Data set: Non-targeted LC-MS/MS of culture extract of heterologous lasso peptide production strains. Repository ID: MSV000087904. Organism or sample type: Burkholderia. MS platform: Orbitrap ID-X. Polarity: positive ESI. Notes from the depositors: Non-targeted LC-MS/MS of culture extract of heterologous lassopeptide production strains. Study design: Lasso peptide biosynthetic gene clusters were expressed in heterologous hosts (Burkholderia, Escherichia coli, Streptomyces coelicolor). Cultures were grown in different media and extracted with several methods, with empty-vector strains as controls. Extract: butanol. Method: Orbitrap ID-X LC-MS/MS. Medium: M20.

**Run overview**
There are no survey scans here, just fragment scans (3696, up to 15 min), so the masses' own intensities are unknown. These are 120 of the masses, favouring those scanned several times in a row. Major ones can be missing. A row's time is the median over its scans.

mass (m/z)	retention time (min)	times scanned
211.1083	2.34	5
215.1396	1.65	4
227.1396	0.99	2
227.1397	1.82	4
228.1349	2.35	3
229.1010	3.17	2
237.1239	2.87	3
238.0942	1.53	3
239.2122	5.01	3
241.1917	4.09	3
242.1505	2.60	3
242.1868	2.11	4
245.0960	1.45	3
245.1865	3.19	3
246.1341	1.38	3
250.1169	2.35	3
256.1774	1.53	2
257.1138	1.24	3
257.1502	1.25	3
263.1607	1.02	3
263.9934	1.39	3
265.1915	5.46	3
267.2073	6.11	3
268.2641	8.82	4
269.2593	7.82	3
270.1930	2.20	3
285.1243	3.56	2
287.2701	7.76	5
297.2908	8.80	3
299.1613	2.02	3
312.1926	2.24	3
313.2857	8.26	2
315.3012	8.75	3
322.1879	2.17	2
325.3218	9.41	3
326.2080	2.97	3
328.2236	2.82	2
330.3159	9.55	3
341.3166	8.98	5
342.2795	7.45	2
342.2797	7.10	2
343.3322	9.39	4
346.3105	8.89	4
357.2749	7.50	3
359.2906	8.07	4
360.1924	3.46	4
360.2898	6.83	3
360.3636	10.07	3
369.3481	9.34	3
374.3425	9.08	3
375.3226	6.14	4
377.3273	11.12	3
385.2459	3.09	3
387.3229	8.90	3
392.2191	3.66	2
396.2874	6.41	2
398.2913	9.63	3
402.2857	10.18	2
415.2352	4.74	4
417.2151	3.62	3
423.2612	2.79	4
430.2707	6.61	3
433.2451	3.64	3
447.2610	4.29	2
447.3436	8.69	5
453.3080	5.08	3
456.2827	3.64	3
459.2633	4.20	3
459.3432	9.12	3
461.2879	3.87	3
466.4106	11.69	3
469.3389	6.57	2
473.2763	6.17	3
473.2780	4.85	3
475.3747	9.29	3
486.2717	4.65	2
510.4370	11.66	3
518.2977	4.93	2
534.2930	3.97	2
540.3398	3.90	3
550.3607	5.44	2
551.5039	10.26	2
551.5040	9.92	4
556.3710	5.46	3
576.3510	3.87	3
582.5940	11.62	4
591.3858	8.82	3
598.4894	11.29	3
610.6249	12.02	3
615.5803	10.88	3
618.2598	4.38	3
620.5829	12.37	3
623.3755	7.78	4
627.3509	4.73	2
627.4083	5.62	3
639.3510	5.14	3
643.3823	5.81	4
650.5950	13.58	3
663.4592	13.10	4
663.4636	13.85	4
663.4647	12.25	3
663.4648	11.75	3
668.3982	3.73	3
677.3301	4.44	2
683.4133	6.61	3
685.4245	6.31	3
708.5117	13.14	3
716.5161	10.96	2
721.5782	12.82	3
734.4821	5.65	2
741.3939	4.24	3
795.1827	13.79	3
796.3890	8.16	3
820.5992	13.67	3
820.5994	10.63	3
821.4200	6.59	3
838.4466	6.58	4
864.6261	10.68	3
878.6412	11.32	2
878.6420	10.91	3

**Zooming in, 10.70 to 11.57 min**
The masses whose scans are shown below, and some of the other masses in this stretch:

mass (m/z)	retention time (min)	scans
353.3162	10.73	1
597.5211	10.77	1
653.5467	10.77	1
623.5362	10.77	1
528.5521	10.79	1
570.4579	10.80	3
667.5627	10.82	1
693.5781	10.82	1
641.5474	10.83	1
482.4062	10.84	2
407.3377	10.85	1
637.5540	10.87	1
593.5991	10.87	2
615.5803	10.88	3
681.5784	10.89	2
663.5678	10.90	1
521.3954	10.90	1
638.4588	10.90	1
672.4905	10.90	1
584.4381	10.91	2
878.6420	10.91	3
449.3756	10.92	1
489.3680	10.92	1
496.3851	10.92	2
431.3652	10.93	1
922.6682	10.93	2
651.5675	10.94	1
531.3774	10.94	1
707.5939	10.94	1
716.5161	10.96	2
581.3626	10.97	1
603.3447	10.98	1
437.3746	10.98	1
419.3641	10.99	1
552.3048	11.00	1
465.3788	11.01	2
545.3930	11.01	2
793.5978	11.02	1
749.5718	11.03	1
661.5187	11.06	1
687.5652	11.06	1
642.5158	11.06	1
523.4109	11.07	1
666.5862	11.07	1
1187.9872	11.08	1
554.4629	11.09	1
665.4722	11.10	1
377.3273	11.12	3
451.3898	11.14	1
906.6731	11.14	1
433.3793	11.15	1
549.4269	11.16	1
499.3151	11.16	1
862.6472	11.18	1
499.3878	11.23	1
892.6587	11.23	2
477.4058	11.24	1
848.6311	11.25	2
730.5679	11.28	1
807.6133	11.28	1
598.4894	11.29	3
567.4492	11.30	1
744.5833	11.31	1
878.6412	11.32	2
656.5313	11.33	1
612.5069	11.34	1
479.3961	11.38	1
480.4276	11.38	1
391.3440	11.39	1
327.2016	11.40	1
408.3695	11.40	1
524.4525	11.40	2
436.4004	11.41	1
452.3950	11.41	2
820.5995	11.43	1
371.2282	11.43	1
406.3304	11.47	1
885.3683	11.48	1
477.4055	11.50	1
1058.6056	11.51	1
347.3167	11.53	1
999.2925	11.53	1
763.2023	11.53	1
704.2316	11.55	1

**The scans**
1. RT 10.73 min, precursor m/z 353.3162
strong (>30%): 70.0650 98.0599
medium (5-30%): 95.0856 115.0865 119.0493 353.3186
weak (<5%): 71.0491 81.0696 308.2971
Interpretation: Peaks explained: 98.0599 C5H8NO+, 70.0650 C4H8N+. Tentative composition C21H41N2O2+.

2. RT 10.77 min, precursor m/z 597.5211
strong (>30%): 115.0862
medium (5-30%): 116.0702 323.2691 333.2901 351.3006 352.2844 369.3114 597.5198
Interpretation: Fragment formulas: 369.3114 C21H41N2O3+, 351.3006 C21H39N2O2+, 116.0702 C5H10NO2+, 115.0862 C5H11N2O+. Likely formula C35H68N2O5 ([M+H]+, ion C35H69N2O5+). Likely class: Carboxylic acids and derivatives.
Ranked candidates for C35H68N2O5 [M+H]+: CCCCCCCCCCCCCC(=O)OC(CCCCCCCCCCCCC)CC(=O)NC(CCCN)C(=O)O (in silico): 0.16; other: 0.84

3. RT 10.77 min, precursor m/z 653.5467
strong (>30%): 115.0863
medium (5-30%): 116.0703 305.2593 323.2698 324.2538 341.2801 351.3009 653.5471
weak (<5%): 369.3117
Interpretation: Assigned product ions: 323.2698 C19H35N2O2+, 115.0863 C5H11N2O+. Likely formula C38H72N2O6 ([M+H]+, ion C38H73N2O6+). Likely class: Carboxylic acids and derivatives.
Ranked candidates for C38H72N2O6 [M+H]+: CCCCCCCCCCCC(CC(=O)NC(CCCN)C(=O)O)OC(=O)CC(O)CCCCCCCC1CC1CCCCCC (in silico): 0.10; CCCCCCCCCCCC(CC(=O)NC(CCCN)C(=O)O)OC(=O)C(O)CCCCCCCCC1CC1CCCCCC (in silico): 0.05; other: 0.85

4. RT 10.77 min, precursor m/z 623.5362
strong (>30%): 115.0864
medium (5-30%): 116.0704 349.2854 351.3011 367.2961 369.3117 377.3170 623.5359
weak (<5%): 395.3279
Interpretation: Fragments: 369.3117 C21H41N2O3+, 367.2961 C21H39N2O3+, 351.3011 C21H39N2O2+, 349.2854 C21H37N2O2+, 116.0704 C5H10NO2+, 115.0864 C5H11N2O+. Tentative composition C37H71N2O5+.

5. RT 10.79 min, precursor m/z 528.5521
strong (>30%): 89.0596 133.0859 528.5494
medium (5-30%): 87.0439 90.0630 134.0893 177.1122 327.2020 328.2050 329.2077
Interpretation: By mass alone: 133.0859 C6H13O3+, 89.0596 C4H9O2+, 87.0439 C4H7O2+.

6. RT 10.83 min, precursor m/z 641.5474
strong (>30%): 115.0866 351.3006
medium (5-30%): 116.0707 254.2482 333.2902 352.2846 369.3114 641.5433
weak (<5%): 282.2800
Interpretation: Peaks explained: 369.3114 C21H41N2O3+, 351.3006 C21H39N2O2+, 115.0866 C5H11N2O+. Likely formula C37H72N2O6 ([M+H]+, ion C37H73N2O6+). Likely class: Carboxylic acids and derivatives.
Ranked candidates for C37H72N2O6 [M+H]+: CCCCCCCCCCCCCC(O)CC(=O)OC(CCCCCCCCCCCCC)CC(=O)NC(CCCN)C(=O)O (in silico): 0.12; CC(C)CCCCCCCCCCC(O)CC(=O)OC(CCCCCCCCCCC(C)C)CC(=O)NC(CCCN)C(=O)O (in silico): 0.05; other: 0.83

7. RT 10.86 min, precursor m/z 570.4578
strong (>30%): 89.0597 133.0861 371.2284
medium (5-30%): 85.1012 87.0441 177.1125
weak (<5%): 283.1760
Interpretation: Fragment formulas: 371.2284 C16H35O9+, 177.1125 C8H17O4+, 133.0861 C6H13O3+, 89.0597 C4H9O2+. Level 3: related to the [M+NH4]+ ion of Polidocanol, CCCCCCCCCCCCOCCOCCOCCOCCOCCOCCOCCOCCOCCO, with -CH2O (-30.0106 Da). Likely C29H60O9, observed as [M+NH4]+. The link is tentative.

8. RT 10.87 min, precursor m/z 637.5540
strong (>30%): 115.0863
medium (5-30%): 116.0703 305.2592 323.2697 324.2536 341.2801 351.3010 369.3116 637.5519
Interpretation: Peaks explained: 351.3010 C21H39N2O2+, 341.2801 C19H37N2O3+, 324.2536 C19H34NO3+, 323.2697 C19H35N2O2+, 116.0703 C5H10NO2+, 115.0863 C5H11N2O+. Likely formula C38H72N2O5 ([M+H]+, ion C38H73N2O5+). Likely class: Carboxylic acids and derivatives.
Ranked candidates for C38H72N2O5 [M+H]+: CCCCCCCCCC=CCCCCCCCC(=O)OC(CCCCCC)CCCCCCC(=O)NC(CCCN)C(=O)O: 0.10; CCCCCCCC=CCCCCCCCC(=O)OC(CCCCCCCC)CCCCCCC(=O)NC(CCCN)C(=O)O: 0.08; CCCCCCCCCCCC(CC(=O)NC(CCCN)C(=O)O)OC(=O)CCCCCCCCCC1CC1CCCCCC (in silico): 0.05; other: 0.77

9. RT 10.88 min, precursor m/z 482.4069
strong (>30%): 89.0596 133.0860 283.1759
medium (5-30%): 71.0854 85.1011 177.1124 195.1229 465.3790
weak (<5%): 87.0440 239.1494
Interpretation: Assigned ions: 283.1759 C12H27O7+, 85.1011 C6H13+, 71.0854 C5H11+. Likely formula C25H52O7 ([M+NH4]+, ion C25H56NO7+). Likely class: Organooxygen compounds.
Ranked candidates for C25H52O7 [M+NH4]+: CCCCCCCCCCCCCOCCOCCOCCOCCOCCOCCO: 0.28; CCCCCCCCCCCC(C)OCCOCCOCCOCCOCCOCCO (in silico): 0.06; other: 0.66

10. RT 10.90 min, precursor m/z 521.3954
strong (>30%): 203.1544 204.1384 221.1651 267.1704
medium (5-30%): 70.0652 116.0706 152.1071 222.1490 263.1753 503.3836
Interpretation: Fragments: 221.1651 C13H21N2O+, 203.1544 C13H19N2+. Tentative composition C30H53N2O5+.

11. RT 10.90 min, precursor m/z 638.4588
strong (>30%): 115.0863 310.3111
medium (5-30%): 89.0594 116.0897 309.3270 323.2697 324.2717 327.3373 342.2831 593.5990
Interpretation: By mass alone: 115.0863 C5H11N2O+, 89.0594 C4H9O2+.

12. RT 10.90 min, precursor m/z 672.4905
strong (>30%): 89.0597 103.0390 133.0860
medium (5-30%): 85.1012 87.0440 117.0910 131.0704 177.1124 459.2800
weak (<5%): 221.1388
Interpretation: Peaks explained: 133.0860 C6H13O3+, 103.0390 C4H7O3+, 89.0597 C4H9O2+. Likely formula C33H66O12 ([M+NH4]+, ion C33H70NO12+). Likely class: Carboxylic acids and derivatives.

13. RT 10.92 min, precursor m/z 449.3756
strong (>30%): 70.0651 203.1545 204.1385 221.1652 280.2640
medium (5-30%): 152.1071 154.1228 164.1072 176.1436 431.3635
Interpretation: Fragment formulas: 431.3635 C27H47N2O2+, 280.2640 C18H34NO+, 221.1652 C13H21N2O+, 204.1385 C13H18NO+, 203.1545 C13H19N2+, 70.0651 C4H8N+. Tentative composition C27H49N2O3+.

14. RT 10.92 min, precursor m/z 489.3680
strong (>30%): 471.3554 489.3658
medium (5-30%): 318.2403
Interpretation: Fragment formulas: 471.3554 C27H48N2NaO3+, 318.2403 C18H33NNaO2+. Tentative composition C27H50N2NaO4+.

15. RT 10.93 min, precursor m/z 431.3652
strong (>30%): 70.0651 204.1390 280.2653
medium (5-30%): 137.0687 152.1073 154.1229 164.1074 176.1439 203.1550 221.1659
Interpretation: Tentative composition C27H47N2O2+. Another ion of the same compound would help confirm this.

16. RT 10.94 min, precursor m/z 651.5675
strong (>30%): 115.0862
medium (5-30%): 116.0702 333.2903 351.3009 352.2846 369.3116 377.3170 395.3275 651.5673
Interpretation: Peaks explained: 369.3116 C21H41N2O3+, 351.3009 C21H39N2O2+, 115.0862 C5H11N2O+. Likely formula C39H74N2O5 ([M+H]+, ion C39H75N2O5+). Likely class: Carboxylic acids and derivatives.
Ranked candidates for C39H74N2O5 [M+H]+: CCCCCCCCC=CCCCCCCCC(=O)OC(CCCCCCCCCCCCC)CC(=O)NC(CCCN)C(=O)O (in silico): 0.09; CCCCCCCCC=CCCCCCCCC(=O)OC(CCCCCCCC)CCCCCCC(=O)NC(CCCN)C(=O)O: 0.07; other: 0.84

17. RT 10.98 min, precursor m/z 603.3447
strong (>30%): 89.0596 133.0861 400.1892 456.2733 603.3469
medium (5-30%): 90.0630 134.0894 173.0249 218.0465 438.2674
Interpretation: Likely formula C31H52N2O6S ([M+Na]+, ion C31H52N2NaO6S+). Likely class: Carboxylic acids and derivatives. Another ion of the same compound would help confirm this.

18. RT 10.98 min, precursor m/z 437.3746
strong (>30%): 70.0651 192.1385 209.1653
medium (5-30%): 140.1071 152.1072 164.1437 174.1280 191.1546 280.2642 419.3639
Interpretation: Fragment formulas: 280.2642 C18H34NO+, 209.1653 C12H21N2O+, 192.1385 C12H18NO+, 70.0651 C4H8N+. Tentative composition C26H49N2O3+.

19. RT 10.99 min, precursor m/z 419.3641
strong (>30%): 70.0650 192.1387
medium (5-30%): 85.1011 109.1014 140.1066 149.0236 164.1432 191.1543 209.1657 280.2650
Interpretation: Assigned product ions: 209.1657 C12H21N2O+, 192.1387 C12H18NO+, 191.1543 C12H19N2+, 164.1432 C11H18N+, 140.1066 C8H14NO+, 70.0650 C4H8N+. Ion formula C26H47N2O2+; adduct and structure open.

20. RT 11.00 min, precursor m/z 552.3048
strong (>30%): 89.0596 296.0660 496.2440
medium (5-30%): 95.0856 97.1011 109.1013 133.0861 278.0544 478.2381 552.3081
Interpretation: By mass alone: 133.0861 C6H13O3+, 109.1013 C8H13+, 97.1011 C7H13+, 95.0856 C7H11+, 89.0596 C4H9O2+.

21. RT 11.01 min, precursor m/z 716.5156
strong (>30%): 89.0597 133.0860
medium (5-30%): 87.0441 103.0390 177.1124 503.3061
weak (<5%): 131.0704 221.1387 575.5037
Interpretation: Fragments: 133.0860 C6H13O3+, 89.0597 C4H9O2+. Likely formula C35H70O13 ([M+NH4]+, ion C35H74NO13+). Likely class: Carboxylic acids and derivatives.
Ranked candidates for C35H70O13 [M+NH4]+: CCCCCCCCCCCCCOCCOCCOCCOCCOCCOCCOCCOCCOCCOCCOCC(=O)O: 0.23; CCCCCCCCCOCCOCCOCCOCCOCCOCCOCCOCCOCCOCCOCC(=O)OC(C)(C)C (in silico): 0.05; other: 0.72

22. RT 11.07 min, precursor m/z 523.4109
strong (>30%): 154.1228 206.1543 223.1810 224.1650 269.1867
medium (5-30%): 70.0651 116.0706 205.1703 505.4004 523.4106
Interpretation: Fragment formulas: 269.1867 C14H25N2O3+, 223.1810 C13H23N2O+, 206.1543 C13H20NO+. Tentative composition C30H55N2O5+. Likely class: Carboxylic acids and derivatives.

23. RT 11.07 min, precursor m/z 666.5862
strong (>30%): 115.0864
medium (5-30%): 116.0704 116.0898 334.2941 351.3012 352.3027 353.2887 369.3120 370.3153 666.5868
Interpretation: Likely formula C40H76N2O5 ([M+H]+, ion C40H77N2O5+). Likely class: Carboxylic acids and derivatives. What was isolated is the M+1 isotope of that ion.

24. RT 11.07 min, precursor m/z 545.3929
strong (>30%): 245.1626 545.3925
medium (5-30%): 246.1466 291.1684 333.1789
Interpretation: Tentative composition C30H54N2NaO5+. Likely class: Carboxylic acids and derivatives. Another ion of the same compound would help confirm this.

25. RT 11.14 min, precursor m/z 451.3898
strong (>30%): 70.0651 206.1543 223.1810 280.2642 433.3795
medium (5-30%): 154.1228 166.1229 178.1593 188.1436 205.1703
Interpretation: Peaks explained: 280.2642 C18H34NO+, 223.1810 C13H23N2O+, 206.1543 C13H20NO+, 70.0651 C4H8N+. Ion formula C27H51N2O3+; adduct and structure open.

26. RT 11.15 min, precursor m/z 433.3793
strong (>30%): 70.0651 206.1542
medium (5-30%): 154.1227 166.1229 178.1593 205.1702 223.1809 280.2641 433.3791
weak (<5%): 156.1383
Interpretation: Fragment formulas: 280.2641 C18H34NO+, 223.1809 C13H23N2O+, 206.1542 C13H20NO+, 178.1593 C12H20N+, 154.1227 C9H16NO+, 70.0651 C4H8N+. Tentative composition C27H49N2O2+.

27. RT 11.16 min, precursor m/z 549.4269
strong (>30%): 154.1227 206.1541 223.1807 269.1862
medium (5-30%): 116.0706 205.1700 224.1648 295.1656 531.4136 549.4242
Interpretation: Peaks explained: 269.1862 C14H25N2O3+, 223.1807 C13H23N2O+, 206.1541 C13H20NO+, 154.1227 C9H16NO+. Tentative composition C32H57N2O5+.

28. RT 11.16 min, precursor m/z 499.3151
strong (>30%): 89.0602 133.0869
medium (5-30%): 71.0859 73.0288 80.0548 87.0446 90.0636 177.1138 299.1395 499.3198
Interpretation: By mass alone: 89.0602 C4H9O2+, 87.0446 C4H7O2+, 73.0288 C3H5O2+, 71.0859 C5H11+.

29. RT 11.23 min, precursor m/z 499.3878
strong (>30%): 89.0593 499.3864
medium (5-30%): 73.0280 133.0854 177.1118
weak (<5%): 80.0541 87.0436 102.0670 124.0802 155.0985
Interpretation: Tentative composition C29H52N2NaO3+. Another ion of the same compound would help confirm this.

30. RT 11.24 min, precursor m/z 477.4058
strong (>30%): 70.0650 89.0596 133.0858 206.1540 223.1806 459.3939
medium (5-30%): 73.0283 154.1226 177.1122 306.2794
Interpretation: Fragments: 459.3939 C29H51N2O2+, 223.1806 C13H23N2O+, 206.1540 C13H20NO+, 70.0650 C4H8N+. Tentative composition C29H53N2O3+.
Ranked candidates for C29H52N2O3 [M+H]+: Xestospongin b, CC1CN2CCCC3CCCCCCC4CCN5CCCC(O)(CCCCCCC1OC32)C5O4: 0.14; other: 0.86

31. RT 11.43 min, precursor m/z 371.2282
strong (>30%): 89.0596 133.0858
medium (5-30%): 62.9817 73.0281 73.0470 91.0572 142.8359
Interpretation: Assigned product ions: 133.0858 C6H13O3+, 89.0596 C4H9O2+, 73.0281 C3H5O2+. Ion formula C16H35O9+; adduct and structure open. Likely class: Organooxygen compounds. May be an in-source fragment.

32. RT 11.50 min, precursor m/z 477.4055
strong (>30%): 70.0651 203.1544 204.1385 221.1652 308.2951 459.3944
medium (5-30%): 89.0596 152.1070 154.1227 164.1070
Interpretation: Assigned product ions: 308.2951 C20H38NO+, 221.1652 C13H21N2O+, 204.1385 C13H18NO+, 70.0651 C4H8N+. Tentative composition C29H53N2O3+.
Ranked candidates for C29H52N2O3 [M+H]+: Xestospongin b, CC1CN2CCCC3CCCCCCC4CCN5CCCC(O)(CCCCCCC1OC32)C5O4: 0.10; other: 0.90

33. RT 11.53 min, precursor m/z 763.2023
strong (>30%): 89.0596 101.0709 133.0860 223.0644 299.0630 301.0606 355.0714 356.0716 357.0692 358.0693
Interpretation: By mass alone: 133.0860 C6H13O3+, 101.0709 C4H9N2O+, 89.0596 C4H9O2+.

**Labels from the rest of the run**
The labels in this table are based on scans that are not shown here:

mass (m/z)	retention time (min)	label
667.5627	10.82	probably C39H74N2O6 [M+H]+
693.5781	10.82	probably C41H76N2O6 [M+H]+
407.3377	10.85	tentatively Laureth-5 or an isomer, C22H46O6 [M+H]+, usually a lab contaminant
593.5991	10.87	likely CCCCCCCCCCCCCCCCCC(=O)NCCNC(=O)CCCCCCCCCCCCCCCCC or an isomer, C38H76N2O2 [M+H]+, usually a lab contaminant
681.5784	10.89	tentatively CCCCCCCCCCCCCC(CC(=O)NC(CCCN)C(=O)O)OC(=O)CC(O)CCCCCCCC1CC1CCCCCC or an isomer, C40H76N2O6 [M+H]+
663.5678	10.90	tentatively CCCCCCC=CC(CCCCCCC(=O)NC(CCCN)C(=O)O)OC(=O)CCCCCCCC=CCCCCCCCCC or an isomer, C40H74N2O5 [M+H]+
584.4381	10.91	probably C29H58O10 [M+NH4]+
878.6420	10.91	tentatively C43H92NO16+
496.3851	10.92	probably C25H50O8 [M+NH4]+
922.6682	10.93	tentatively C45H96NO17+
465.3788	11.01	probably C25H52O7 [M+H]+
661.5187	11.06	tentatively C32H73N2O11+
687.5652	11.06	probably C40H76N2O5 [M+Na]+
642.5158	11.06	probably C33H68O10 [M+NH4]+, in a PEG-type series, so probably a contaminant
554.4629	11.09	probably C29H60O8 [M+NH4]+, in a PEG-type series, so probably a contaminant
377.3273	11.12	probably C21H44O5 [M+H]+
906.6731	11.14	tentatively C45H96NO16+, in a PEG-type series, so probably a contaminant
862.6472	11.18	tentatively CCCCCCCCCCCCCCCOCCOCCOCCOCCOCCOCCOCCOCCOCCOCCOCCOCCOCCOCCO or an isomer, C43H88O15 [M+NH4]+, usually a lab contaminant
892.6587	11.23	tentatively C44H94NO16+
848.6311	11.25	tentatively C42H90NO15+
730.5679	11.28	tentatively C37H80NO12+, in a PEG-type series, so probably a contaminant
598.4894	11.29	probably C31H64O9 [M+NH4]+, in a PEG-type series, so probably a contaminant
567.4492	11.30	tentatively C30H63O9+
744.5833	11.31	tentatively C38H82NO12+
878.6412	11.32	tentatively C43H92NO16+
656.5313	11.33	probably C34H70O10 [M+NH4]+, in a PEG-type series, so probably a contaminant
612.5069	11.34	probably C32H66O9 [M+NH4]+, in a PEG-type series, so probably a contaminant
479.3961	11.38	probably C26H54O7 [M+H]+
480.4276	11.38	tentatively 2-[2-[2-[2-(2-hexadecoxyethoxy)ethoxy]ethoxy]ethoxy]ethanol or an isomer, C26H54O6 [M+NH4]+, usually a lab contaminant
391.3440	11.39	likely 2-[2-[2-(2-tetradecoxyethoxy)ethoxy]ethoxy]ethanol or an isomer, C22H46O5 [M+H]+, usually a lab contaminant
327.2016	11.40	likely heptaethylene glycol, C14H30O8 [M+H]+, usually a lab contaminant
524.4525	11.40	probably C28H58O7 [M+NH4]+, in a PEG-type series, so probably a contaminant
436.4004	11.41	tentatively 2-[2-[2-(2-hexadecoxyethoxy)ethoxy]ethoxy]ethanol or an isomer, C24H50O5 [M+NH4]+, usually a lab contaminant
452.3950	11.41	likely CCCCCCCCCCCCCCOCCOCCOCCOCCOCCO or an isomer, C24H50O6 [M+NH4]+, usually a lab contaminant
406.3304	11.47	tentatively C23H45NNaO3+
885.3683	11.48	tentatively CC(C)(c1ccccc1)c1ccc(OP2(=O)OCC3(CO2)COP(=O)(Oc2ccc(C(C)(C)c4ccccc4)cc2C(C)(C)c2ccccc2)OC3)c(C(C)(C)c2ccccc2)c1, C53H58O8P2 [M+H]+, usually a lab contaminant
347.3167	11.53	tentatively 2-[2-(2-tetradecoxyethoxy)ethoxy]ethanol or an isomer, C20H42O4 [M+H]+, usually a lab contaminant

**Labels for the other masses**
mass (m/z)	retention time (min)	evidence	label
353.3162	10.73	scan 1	tentatively C21H41N2O2+
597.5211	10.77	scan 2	probably C35H68N2O5 [M+H]+
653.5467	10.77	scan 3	probably C38H72N2O6 [M+H]+
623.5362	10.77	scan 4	tentatively C37H71N2O5+
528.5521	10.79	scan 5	no label
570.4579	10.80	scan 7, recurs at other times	probably C29H60O9 [M+NH4]+ (perhaps background, or a peak's tail)
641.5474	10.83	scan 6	probably C37H72N2O6 [M+H]+
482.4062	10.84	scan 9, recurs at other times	probably C25H52O7 [M+NH4]+ (perhaps background, or a peak's tail)
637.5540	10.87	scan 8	probably C38H72N2O5 [M+H]+
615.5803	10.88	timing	probably [M+Na]+ of the molecule that gives 593.5991 (C38H76N2O2), usually a lab contaminant
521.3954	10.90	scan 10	tentatively C30H53N2O5+
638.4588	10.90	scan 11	no label
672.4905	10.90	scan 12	probably C33H66O12 [M+NH4]+
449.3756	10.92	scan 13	tentatively C27H49N2O3+
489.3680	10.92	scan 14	tentatively C27H50N2NaO4+
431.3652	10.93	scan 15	tentatively C27H47N2O2+
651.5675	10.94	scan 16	probably C39H74N2O5 [M+H]+
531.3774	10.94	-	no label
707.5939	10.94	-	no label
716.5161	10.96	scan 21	probably C35H70O13 [M+NH4]+
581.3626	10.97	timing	probably [M+H]+ of the molecule that gives 603.3447 (C31H52N2O6S)
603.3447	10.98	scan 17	probably C31H52N2O6S [M+Na]+
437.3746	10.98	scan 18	tentatively C26H49N2O3+
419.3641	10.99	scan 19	C26H47N2O2+
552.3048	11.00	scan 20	no label
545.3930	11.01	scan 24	tentatively C30H54N2NaO5+
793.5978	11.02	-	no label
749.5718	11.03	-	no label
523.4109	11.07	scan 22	tentatively C30H55N2O5+
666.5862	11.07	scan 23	perhaps an isotope peak of C40H77N2O5+
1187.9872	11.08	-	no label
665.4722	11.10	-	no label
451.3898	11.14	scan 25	C27H51N2O3+
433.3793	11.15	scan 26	tentatively C27H49N2O2+
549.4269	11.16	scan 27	tentatively C32H57N2O5+
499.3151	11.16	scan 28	no label
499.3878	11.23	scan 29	tentatively C29H52N2NaO3+
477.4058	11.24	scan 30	tentatively C29H53N2O3+
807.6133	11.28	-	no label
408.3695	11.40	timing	probably [M+NH4]+ of the molecule that gives 391.3440 (C22H46O5), usually a lab contaminant
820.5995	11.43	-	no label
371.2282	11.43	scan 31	C16H35O9+
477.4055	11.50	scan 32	tentatively C29H53N2O3+
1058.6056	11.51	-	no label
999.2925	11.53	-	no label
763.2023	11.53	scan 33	no label
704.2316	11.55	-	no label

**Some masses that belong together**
- At 10.87 min, 2 masses probably come from one molecule, likely CCCCCCCCCCCCCCCCCC(=O)NCCNC(=O)CCCCCCCCCCCCCCCCC or an isomer (C38H76N2O2), usually a lab contaminant: 593.5991 [M+H]+ and 615.5803 [M+Na]+.
- At 10.98 min, 2 masses probably come from one molecule, C31H52N2O6S: 603.3447 [M+Na]+ and 581.3626 [M+H]+.
- At 11.39 min, 2 masses probably come from one molecule, likely 2-[2-[2-(2-tetradecoxyethoxy)ethoxy]ethoxy]ethanol or an isomer (C22H46O5), usually a lab contaminant: 391.3440 [M+H]+ and 408.3695 [M+NH4]+.